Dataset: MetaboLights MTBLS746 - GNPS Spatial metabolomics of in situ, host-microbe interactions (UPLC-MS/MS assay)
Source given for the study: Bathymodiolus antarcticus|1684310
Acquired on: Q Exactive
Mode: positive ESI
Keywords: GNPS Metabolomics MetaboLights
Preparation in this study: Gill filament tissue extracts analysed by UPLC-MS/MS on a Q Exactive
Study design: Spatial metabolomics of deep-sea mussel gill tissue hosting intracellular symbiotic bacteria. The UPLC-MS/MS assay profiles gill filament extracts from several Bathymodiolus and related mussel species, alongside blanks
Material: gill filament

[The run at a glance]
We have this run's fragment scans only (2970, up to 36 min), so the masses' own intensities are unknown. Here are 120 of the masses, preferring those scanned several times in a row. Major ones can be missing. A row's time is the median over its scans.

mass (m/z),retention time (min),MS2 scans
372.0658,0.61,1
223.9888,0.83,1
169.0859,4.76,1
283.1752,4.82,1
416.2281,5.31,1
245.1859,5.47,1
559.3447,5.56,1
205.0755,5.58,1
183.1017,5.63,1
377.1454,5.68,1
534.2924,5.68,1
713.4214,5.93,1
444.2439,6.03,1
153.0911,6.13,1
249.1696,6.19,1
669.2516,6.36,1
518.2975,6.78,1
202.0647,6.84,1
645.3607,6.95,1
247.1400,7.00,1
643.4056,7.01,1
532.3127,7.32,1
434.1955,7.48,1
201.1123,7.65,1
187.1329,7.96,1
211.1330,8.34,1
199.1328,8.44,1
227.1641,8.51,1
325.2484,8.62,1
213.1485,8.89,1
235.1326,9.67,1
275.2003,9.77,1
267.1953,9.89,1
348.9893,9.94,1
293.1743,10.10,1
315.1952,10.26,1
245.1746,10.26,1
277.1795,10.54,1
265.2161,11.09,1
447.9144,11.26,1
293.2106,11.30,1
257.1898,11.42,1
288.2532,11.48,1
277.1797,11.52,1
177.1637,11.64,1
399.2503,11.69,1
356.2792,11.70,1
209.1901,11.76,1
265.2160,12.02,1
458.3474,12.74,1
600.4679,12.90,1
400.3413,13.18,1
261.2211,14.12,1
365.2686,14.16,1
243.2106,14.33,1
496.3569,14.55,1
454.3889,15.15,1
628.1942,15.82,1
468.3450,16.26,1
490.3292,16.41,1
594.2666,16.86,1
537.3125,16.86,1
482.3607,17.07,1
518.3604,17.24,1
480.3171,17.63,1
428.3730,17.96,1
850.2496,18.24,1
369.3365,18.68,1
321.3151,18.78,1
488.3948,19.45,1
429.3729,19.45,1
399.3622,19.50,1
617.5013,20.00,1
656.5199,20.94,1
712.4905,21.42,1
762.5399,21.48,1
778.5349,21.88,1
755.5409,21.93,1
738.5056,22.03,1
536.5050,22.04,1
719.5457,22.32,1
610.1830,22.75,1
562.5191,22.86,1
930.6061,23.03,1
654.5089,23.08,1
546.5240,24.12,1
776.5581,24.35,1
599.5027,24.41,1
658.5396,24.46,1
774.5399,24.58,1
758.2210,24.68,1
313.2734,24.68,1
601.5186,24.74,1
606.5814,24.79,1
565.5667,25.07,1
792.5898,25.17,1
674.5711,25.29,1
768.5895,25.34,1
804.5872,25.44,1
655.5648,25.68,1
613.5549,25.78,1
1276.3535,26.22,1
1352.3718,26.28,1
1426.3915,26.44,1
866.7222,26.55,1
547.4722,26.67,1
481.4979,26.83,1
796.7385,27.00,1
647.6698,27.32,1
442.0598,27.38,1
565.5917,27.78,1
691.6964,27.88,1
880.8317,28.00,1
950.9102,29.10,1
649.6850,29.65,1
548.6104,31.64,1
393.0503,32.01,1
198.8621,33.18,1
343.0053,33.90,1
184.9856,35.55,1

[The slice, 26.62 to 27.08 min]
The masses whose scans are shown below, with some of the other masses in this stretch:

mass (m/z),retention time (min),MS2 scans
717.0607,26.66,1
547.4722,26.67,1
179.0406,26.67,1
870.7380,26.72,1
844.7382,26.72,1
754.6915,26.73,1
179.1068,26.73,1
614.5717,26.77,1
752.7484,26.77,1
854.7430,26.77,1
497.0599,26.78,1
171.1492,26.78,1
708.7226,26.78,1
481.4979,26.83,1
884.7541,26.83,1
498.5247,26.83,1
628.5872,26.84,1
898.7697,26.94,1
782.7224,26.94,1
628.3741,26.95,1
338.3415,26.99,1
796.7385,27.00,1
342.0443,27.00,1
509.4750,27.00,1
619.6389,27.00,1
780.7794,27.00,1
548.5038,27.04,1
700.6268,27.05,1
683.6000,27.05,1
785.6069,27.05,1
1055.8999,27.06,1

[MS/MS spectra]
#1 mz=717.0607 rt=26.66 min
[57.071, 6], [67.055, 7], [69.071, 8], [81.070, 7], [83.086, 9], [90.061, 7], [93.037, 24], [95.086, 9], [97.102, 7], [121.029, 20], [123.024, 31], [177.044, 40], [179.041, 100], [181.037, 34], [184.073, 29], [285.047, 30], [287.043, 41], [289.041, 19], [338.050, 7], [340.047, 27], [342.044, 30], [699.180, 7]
Low-mass fragments fit 97.102 C7H13+, 95.086 C7H11+, 83.086 C6H11+, 81.070 C6H9+, 69.071 C5H9+. No formula scored well. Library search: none.

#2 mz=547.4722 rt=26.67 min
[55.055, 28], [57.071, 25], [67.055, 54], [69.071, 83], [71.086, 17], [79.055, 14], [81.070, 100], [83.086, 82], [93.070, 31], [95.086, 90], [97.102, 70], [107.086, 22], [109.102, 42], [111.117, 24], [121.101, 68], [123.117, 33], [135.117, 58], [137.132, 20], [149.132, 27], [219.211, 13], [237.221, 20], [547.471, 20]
Composition C35H63O4+; not identified further. Likely class: Glycerolipids.
Fragment ions:
- 55.055 C4H7+
- 57.071 C4H9+
- 67.055 C5H7+
- 69.071 C5H9+
- 71.086 C5H11+
- 79.055 C6H7+
- 81.070 C6H9+
- 83.086 C6H11+
- 93.070 C7H9+
- 95.086 C7H11+
- 97.102 C7H13+
- 107.086 C8H11+
- 109.102 C8H13+
- 111.117 C8H15+
- 121.101 C9H13+
- 123.117 C9H15+
- 135.117 C10H15+
- 137.132 C10H17+
- 149.132 C11H17+
- 219.211 C16H27+
- 237.221 C16H29O+
- 547.471 C35H63O4+ (precursor)

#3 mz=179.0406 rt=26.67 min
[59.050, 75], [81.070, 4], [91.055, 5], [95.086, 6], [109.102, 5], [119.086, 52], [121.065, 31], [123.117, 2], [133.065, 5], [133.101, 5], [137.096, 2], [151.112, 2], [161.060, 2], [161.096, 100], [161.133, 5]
Low-mass fragments fit 133.065 C9H9O+. No formula scored well. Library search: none.

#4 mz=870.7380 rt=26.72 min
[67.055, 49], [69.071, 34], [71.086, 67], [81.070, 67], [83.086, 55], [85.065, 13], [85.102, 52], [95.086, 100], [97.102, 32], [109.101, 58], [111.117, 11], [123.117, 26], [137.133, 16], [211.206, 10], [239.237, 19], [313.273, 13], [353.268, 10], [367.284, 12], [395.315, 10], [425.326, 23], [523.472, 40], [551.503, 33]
Low-mass fragments fit 137.133 C10H17+, 123.117 C9H15+, 111.117 C8H15+, 109.101 C8H13+, 97.102 C7H13+, 95.086 C7H11+, 85.102 C6H13+, 85.065 C5H9O+, 83.086 C6H11+, 81.070 C6H9+, 71.086 C5H11+. No formula scored well. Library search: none.

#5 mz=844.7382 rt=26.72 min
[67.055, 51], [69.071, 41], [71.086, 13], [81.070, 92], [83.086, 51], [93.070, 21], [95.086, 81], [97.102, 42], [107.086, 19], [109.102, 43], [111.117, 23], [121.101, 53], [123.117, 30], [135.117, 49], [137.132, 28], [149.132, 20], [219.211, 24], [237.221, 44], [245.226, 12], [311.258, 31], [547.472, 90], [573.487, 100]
triacylglycerol; TG 50:4; C53H94O6; [M+NH4]+. Sum composition; the individual chains are not resolved.
Fragment ions:
- 67.055 C5H7+
- 69.071 C5H9+
- 71.086 C5H11+
- 81.070 C6H9+
- 83.086 C6H11+
- 93.070 C7H9+
- 95.086 C7H11+
- 97.102 C7H13+
- 107.086 C8H11+
- 109.102 C8H13+
- 111.117 C8H15+
- 121.101 C9H13+
- 123.117 C9H15+
- 135.117 C10H15+
- 137.132 C10H17+
- 149.132 C11H17+
- 219.211 C16H27+
- 237.221 C16H29O+
- 245.226 C18H29+
- 547.472 C35H63O4+

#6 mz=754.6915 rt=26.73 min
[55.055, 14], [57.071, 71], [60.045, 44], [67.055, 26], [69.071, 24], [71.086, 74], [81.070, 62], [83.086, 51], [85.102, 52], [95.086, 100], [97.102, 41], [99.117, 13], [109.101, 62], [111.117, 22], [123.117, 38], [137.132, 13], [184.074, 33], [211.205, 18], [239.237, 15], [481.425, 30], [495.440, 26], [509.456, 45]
Level 4: C46H92NO6+.
Fragment ions:
- 55.055 C4H7+
- 57.071 C4H9+
- 67.055 C5H7+
- 69.071 C5H9+
- 71.086 C5H11+
- 81.070 C6H9+
- 83.086 C6H11+
- 85.102 C6H13+
- 95.086 C7H11+
- 97.102 C7H13+
- 99.117 C7H15+
- 109.101 C8H13+
- 111.117 C8H15+
- 123.117 C9H15+
- 137.132 C10H17+
- 211.205 C14H27O+
- 239.237 C16H31O+
- 481.425 C30H57O4+

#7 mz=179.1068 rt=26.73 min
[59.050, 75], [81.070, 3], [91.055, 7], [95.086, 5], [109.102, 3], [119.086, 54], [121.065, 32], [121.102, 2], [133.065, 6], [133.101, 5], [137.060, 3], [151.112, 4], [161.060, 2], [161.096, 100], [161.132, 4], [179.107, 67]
C11H15O2+; most likely C11H14O2 as [M+H]+. No structure assigned. Likely class: Organooxygen compounds.
Fragment ions:
- 59.050 C3H7O+
- 91.055 C7H7+ (C4H8O2 lost)
- 95.086 C7H11+ (C4H4O2 lost)
- 119.086 C9H11+ (C2H4O2 lost)
- 121.065 C8H9O+ (C3H6O lost)
- 133.065 C9H9O+ (C2H6O lost)
- 133.101 C10H13+ (CH2O2 lost)
- 151.112 C10H15O+ (CO lost)
- 161.096 C11H13O+ (H2O lost)
- 179.107 C11H15O2+ (precursor)
Candidates for C11H14O2 [M+H]+, with the chance of each:
- 1-[4-(2-hydroxypropan-2-yl)phenyl]ethanone, CC(=O)c1ccc(C(C)(C)O)cc1 (0.31)
- 1-[3-(2-hydroxypropan-2-yl)phenyl]ethanone, CC(=O)c1cccc(C(C)(C)O)c1 (0.08)
- not listed (0.61)

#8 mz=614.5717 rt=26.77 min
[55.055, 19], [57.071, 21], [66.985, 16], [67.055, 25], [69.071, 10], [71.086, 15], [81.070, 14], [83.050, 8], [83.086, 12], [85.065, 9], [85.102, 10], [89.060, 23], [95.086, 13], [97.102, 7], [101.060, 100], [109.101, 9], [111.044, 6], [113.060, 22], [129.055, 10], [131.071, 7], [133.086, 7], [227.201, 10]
Ion formula probably C37H76NO5+.
Fragment ions:
- 55.055 C4H7+
- 57.071 C4H9+
- 67.055 C5H7+
- 69.071 C5H9+
- 71.086 C5H11+
- 81.070 C6H9+
- 83.050 C5H7O+
- 83.086 C6H11+
- 85.065 C5H9O+
- 85.102 C6H13+
- 95.086 C7H11+
- 97.102 C7H13+
- 101.060 C5H9O2+
- 109.101 C8H13+
- 111.044 C6H7O2+
- 113.060 C6H9O2+
- 129.055 C6H9O3+
- 131.071 C6H11O3+
- 227.201 C14H27O2+

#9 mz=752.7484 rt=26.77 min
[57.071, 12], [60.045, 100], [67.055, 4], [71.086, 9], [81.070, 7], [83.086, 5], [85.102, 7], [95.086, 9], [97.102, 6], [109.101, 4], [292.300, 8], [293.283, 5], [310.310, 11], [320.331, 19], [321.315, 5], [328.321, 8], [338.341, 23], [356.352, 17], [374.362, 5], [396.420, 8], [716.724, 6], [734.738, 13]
C48H98NO4+; most likely C48H97NO4 as [M+H]+. No structure assigned. Likely class: Sphingolipids.
Fragment ions:
- 57.071 C4H9+
- 60.045 C2H6NO+
- 67.055 C5H7+
- 71.086 C5H11+
- 81.070 C6H9+
- 83.086 C6H11+
- 85.102 C6H13+
- 95.086 C7H11+
- 97.102 C7H13+
- 109.101 C8H13+
- 292.300 C20H38N+
- 310.310 C20H40NO+
- 396.420 C26H54NO+

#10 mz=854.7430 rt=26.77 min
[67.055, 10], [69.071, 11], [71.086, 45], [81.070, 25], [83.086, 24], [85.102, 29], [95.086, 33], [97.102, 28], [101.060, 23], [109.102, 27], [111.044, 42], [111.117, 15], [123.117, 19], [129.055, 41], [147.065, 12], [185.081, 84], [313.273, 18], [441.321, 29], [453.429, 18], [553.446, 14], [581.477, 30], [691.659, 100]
Composition C51H100NO8+; not identified further. Likely class: Glycerolipids.
Fragment ions:
- 67.055 C5H7+
- 69.071 C5H9+
- 71.086 C5H11+
- 81.070 C6H9+
- 83.086 C6H11+
- 85.102 C6H13+
- 95.086 C7H11+
- 97.102 C7H13+
- 101.060 C5H9O2+
- 109.102 C8H13+
- 111.044 C6H7O2+
- 111.117 C8H15+
- 123.117 C9H15+
- 129.055 C6H9O3+
- 147.065 C6H11O4+
- 185.081 C9H13O4+
- 441.321 C25H45O6+
- 553.446 C33H61O6+

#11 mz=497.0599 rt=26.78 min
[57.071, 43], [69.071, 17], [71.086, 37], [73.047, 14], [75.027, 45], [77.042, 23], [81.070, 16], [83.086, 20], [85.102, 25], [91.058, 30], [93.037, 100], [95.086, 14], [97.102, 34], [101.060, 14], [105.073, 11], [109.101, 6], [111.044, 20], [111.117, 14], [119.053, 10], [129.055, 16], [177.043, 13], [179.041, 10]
Low-mass fragments fit 129.055 C6H9O3+, 111.117 C8H15+, 111.044 C6H7O2+, 109.101 C8H13+, 101.060 C5H9O2+, 97.102 C7H13+, 95.086 C7H11+, 85.102 C6H13+, 83.086 C6H11+, 81.070 C6H9+, 71.086 C5H11+, 69.071 C5H9+. No formula scored well. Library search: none.

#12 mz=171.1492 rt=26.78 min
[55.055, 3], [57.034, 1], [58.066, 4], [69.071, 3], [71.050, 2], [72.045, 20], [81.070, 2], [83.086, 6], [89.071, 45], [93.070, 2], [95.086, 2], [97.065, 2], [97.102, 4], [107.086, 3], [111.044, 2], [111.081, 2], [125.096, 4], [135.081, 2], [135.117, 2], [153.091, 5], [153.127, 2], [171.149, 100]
Tentatively 3-Cyclohexyl-1,1-dimethylurea, CN(C)C(=O)NC1CCCCC1 or a related isomer (C9H18N2O, [M+H]+).
Fragment ions:
- 55.055 C4H7+
- 58.066 C3H8N+
- 69.071 C5H9+
- 71.050 C4H7O+
- 72.045 C3H6NO+ (C6H13N lost)
- 83.086 C6H11+ (C3H8N2O lost)
- 89.071 C3H9N2O+ (C6H10 lost)
- 93.070 C7H9+
- 95.086 C7H11+ (C2H8N2O lost)
- 97.065 C6H9O+ (C3H10N2 lost)
- 97.102 C7H13+ (C2H6N2O lost)
- 107.086 C8H11+
- 111.081 C7H11O+ (C2H8N2 lost)
- 125.096 C8H13O+ (CH6N2 lost)
- 171.149 C9H19N2O+ (precursor)
Candidates for C9H18N2O [M+H]+, with the chance of each:
- 3-Cyclohexyl-1,1-dimethylurea, CN(C)C(=O)NC1CCCCC1 (0.31)
- not listed (0.69)

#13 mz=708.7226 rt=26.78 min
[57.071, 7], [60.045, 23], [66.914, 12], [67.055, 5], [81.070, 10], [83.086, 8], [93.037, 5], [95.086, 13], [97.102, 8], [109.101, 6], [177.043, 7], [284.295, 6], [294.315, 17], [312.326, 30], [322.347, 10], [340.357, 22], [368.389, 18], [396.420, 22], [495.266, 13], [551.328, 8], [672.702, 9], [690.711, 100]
Composition C46H94NO3+; not identified further.

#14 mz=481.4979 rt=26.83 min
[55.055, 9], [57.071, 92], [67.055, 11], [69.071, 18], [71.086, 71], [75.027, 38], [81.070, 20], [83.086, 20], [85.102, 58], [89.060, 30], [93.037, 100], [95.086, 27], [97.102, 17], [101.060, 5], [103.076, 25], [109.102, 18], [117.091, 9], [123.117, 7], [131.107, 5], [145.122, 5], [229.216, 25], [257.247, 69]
C32H65O2+; most likely C32H64O2 as [M+H]+. No structure assigned. Likely class: Fatty Acyls.
Fragment ions:
- 55.055 C4H7+
- 57.071 C4H9+
- 67.055 C5H7+
- 69.071 C5H9+
- 71.086 C5H11+
- 81.070 C6H9+
- 83.086 C6H11+
- 85.102 C6H13+
- 95.086 C7H11+
- 97.102 C7H13+
- 101.060 C5H9O2+
- 103.076 C5H11O2+
- 109.102 C8H13+
- 117.091 C6H13O2+
- 123.117 C9H15+
- 131.107 C7H15O2+
- 145.122 C8H17O2+
- 229.216 C14H29O2+
- 257.247 C16H33O2+

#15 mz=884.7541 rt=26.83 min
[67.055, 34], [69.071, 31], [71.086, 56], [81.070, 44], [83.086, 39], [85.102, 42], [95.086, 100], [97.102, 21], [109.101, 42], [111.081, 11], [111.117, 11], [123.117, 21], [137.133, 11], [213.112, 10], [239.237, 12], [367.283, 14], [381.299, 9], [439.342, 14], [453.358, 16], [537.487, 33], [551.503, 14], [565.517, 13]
Low-mass fragments fit 137.133 C10H17+, 123.117 C9H15+, 111.117 C8H15+, 111.081 C7H11O+, 109.101 C8H13+, 97.102 C7H13+, 95.086 C7H11+, 85.102 C6H13+, 83.086 C6H11+, 81.070 C6H9+, 71.086 C5H11+, 69.071 C5H9+. No formula scored well. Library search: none.

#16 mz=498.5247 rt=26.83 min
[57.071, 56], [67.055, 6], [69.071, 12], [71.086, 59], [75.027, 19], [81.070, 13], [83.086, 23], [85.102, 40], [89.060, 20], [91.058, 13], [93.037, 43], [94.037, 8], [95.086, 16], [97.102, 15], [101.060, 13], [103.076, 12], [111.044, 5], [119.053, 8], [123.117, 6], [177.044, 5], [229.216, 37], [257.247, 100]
Appears at about the same time as scan 14, and together they fit one molecule, C32H64O2, as [M+H]+ there and [M+NH4]+ here. So this ion is probably C32H68NO2+.
Fragment ions:
- 57.071 C4H9+
- 67.055 C5H7+
- 69.071 C5H9+
- 71.086 C5H11+
- 81.070 C6H9+
- 83.086 C6H11+
- 85.102 C6H13+
- 95.086 C7H11+
- 97.102 C7H13+
- 101.060 C5H9O2+
- 103.076 C5H11O2+
- 123.117 C9H15+
- 229.216 C14H29O2+
- 257.247 C16H33O2+

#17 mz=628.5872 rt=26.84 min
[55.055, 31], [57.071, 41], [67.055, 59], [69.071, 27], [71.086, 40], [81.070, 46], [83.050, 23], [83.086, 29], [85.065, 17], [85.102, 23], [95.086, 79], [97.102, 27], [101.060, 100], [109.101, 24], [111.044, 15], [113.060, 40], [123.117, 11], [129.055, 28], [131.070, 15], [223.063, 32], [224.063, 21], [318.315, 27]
Ion formula probably C38H78NO5+.
Fragment ions:
- 55.055 C4H7+
- 57.071 C4H9+
- 67.055 C5H7+
- 69.071 C5H9+
- 71.086 C5H11+
- 81.070 C6H9+
- 83.050 C5H7O+
- 83.086 C6H11+
- 85.065 C5H9O+
- 85.102 C6H13+
- 95.086 C7H11+
- 97.102 C7H13+
- 101.060 C5H9O2+
- 109.101 C8H13+
- 111.044 C6H7O2+
- 113.060 C6H9O2+
- 123.117 C9H15+
- 129.055 C6H9O3+
- 131.070 C6H11O3+

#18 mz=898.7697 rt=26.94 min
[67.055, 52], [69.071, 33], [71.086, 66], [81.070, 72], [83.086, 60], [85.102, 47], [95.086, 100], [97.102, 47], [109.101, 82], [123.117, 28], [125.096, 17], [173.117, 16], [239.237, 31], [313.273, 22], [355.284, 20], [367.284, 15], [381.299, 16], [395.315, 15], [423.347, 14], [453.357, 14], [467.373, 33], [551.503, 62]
C53H104NO9+; most likely C53H100O9 as [M+NH4]+. No structure assigned.
Fragment ions:
- 67.055 C5H7+
- 69.071 C5H9+
- 71.086 C5H11+
- 81.070 C6H9+
- 83.086 C6H11+
- 85.102 C6H13+
- 95.086 C7H11+
- 97.102 C7H13+
- 109.101 C8H13+
- 123.117 C9H15+
- 125.096 C8H13O+
- 173.117 C9H17O3+
- 239.237 C16H31O+
- 453.357 C27H49O5+

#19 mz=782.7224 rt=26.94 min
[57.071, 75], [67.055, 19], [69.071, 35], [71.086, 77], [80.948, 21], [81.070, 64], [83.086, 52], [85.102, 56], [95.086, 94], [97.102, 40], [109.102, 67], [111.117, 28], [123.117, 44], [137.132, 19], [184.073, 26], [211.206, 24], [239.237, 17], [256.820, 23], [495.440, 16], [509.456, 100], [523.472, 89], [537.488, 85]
Lipid: TG 45:0 (C48H92O6, [M+NH4]+). Only the total of carbons and double bonds is known.
Fragment ions:
- 57.071 C4H9+
- 67.055 C5H7+
- 69.071 C5H9+
- 71.086 C5H11+
- 81.070 C6H9+
- 83.086 C6H11+
- 85.102 C6H13+
- 95.086 C7H11+
- 97.102 C7H13+
- 109.102 C8H13+
- 111.117 C8H15+
- 123.117 C9H15+
- 137.132 C10H17+
- 211.206 C14H27O+
- 239.237 C16H31O+
- 537.488 C34H65O4+

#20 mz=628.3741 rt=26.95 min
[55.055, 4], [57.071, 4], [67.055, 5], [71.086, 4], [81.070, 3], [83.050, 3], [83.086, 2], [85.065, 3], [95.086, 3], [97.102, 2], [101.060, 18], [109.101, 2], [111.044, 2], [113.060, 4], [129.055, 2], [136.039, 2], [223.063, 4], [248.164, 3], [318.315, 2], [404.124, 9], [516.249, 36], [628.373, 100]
Composition C38H50N3O5+; not identified further.

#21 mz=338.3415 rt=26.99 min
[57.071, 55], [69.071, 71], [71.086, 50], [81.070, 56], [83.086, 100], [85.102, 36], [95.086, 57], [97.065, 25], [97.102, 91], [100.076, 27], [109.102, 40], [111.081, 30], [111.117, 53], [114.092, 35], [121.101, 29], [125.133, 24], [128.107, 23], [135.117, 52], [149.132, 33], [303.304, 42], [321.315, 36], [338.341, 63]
Composition C22H44NO+; not identified further. Likely class: Fatty Acyls.
Fragment ions:
- 57.071 C4H9+
- 69.071 C5H9+
- 71.086 C5H11+
- 81.070 C6H9+
- 83.086 C6H11+
- 85.102 C6H13+
- 95.086 C7H11+
- 97.065 C6H9O+
- 97.102 C7H13+
- 100.076 C5H10NO+
- 109.102 C8H13+
- 111.081 C7H11O+
- 111.117 C8H15+
- 114.092 C6H12NO+
- 121.101 C9H13+
- 125.133 C9H17+
- 128.107 C7H14NO+
- 135.117 C10H15+
- 149.132 C11H17+
- 338.341 C22H44NO+ (precursor)

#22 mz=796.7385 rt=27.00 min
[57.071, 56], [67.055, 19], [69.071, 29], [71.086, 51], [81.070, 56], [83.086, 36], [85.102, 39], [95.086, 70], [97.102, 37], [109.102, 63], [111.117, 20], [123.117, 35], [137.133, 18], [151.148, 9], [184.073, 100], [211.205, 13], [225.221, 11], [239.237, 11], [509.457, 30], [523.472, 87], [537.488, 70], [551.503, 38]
Lipid: TG 46:0 (C49H94O6, [M+NH4]+).
Fragment ions:
- 57.071 C4H9+
- 67.055 C5H7+
- 69.071 C5H9+
- 71.086 C5H11+
- 81.070 C6H9+
- 83.086 C6H11+
- 85.102 C6H13+
- 95.086 C7H11+
- 97.102 C7H13+
- 109.102 C8H13+
- 111.117 C8H15+
- 123.117 C9H15+
- 137.133 C10H17+
- 151.148 C11H19+
- 211.205 C14H27O+
- 225.221 C15H29O+
- 239.237 C16H31O+
- 509.457 C32H61O4+
- 523.472 C33H63O4+
- 537.488 C34H65O4+

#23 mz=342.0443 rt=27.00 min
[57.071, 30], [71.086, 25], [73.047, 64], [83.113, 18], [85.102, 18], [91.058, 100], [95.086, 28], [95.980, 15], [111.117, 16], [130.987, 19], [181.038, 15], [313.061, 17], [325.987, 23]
Low-mass fragments fit 111.117 C8H15+, 95.086 C7H11+, 85.102 C6H13+, 71.086 C5H11+. No formula scored well. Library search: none.

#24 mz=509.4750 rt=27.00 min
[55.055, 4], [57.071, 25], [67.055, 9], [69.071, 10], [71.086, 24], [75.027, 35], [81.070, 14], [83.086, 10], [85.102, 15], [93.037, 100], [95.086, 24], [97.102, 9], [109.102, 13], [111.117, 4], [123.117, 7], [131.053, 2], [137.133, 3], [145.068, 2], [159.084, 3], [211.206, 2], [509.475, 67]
Low-mass fragments fit 123.117 C9H15+, 109.102 C8H13+, 97.102 C7H13+, 95.086 C7H11+, 85.102 C6H13+, 83.086 C6H11+, 81.070 C6H9+. Formula candidates: C33H65OS+ 0.41. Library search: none.

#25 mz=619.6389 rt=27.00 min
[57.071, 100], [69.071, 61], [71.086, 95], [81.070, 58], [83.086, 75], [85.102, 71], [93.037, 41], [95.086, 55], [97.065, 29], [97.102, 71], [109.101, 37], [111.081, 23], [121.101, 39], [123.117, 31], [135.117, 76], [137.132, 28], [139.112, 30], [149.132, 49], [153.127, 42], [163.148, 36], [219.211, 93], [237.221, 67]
Low-mass fragments fit 163.148 C12H19+, 149.132 C11H17+, 139.112 C9H15O+, 137.132 C10H17+, 135.117 C10H15+, 123.117 C9H15+, 121.101 C9H13+, 111.081 C7H11O+, 109.101 C8H13+, 97.102 C7H13+, 97.065 C6H9O+, 95.086 C7H11+, 85.102 C6H13+, 83.086 C6H11+, 81.070 C6H9+, 71.086 C5H11+, 69.071 C5H9+. No formula scored well. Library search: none.

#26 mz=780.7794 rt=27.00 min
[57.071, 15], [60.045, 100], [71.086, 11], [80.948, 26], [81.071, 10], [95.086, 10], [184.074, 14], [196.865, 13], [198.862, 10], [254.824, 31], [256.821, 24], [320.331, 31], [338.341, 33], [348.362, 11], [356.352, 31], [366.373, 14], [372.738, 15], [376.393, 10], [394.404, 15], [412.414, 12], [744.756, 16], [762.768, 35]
Likely the lipid Cer 50:0;O3 (C50H101NO4, [M+H]+).

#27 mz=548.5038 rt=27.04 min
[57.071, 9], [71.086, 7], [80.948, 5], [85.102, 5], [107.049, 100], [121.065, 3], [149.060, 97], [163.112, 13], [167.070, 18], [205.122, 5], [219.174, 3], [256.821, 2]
[M+NH4]+ of C35H62O3; probably Irganox 1076, CCCCCCCCCCCCCCCCCCOC(=O)CCc1cc(C(C)(C)C)c(O)c(C(C)(C)C)c1 or a near isomer. Likely class: Fatty Acyls.
Fragment ions:
- 57.071 C4H9+
- 71.086 C5H11+
- 85.102 C6H13+
- 107.049 C7H7O+
- 149.060 C9H9O2+
- 163.112 C11H15O+
- 167.070 C9H11O3+
- 205.122 C13H17O2+

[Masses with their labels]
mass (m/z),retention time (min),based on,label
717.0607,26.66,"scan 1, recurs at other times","no label (perhaps background, or a peak's tail)"
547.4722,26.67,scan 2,C35H63O4+
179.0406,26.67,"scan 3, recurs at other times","no label (perhaps background, or a peak's tail)"
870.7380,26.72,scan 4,no label
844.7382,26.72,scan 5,"TG 50:4, C53H94O6 [M+NH4]+"
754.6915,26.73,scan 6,C46H92NO6+
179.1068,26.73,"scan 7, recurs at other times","probably C11H14O2 [M+H]+ (perhaps background, or a peak's tail)"
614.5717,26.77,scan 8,tentatively C37H76NO5+
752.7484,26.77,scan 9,probably C48H97NO4 [M+H]+
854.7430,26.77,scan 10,C51H100NO8+
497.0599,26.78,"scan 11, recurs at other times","no label (perhaps background, or a peak's tail)"
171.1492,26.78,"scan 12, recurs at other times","tentatively 3-Cyclohexyl-1,1-dimethylurea or an isomer, C9H18N2O [M+H]+ (perhaps background, or a peak's tail)"
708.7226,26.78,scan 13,probably C46H94NO3+
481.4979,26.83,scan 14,probably C32H64O2 [M+H]+
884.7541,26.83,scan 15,no label
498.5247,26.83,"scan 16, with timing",probably [M+NH4]+ of the molecule that gives 481.4979 (C32H64O2)
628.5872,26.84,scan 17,tentatively C38H78NO5+
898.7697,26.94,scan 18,probably C53H100O9 [M+NH4]+
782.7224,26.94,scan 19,"TG 45:0, C48H92O6 [M+NH4]+"
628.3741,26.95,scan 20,probably C38H50N3O5+
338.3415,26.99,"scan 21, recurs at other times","C22H44NO+ (perhaps background, or a peak's tail)"
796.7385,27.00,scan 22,"TG 46:0, C49H94O6 [M+NH4]+"
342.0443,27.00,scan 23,no label
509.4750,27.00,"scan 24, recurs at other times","no label (perhaps background, or a peak's tail)"
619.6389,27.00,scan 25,no label
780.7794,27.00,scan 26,"likely Cer 50:0;O3, C50H101NO4 [M+H]+"
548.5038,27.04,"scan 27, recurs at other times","likely Irganox 1076 or an isomer, C35H62O3 [M+NH4]+, usually a lab contaminant (perhaps background, or a peak's tail)"
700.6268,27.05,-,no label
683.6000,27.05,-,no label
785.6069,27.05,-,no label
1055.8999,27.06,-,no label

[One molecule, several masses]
- At 26.83 min, 2 masses probably come from one molecule, C32H64O2: 481.4979 [M+H]+ and 498.5247 [M+NH4]+.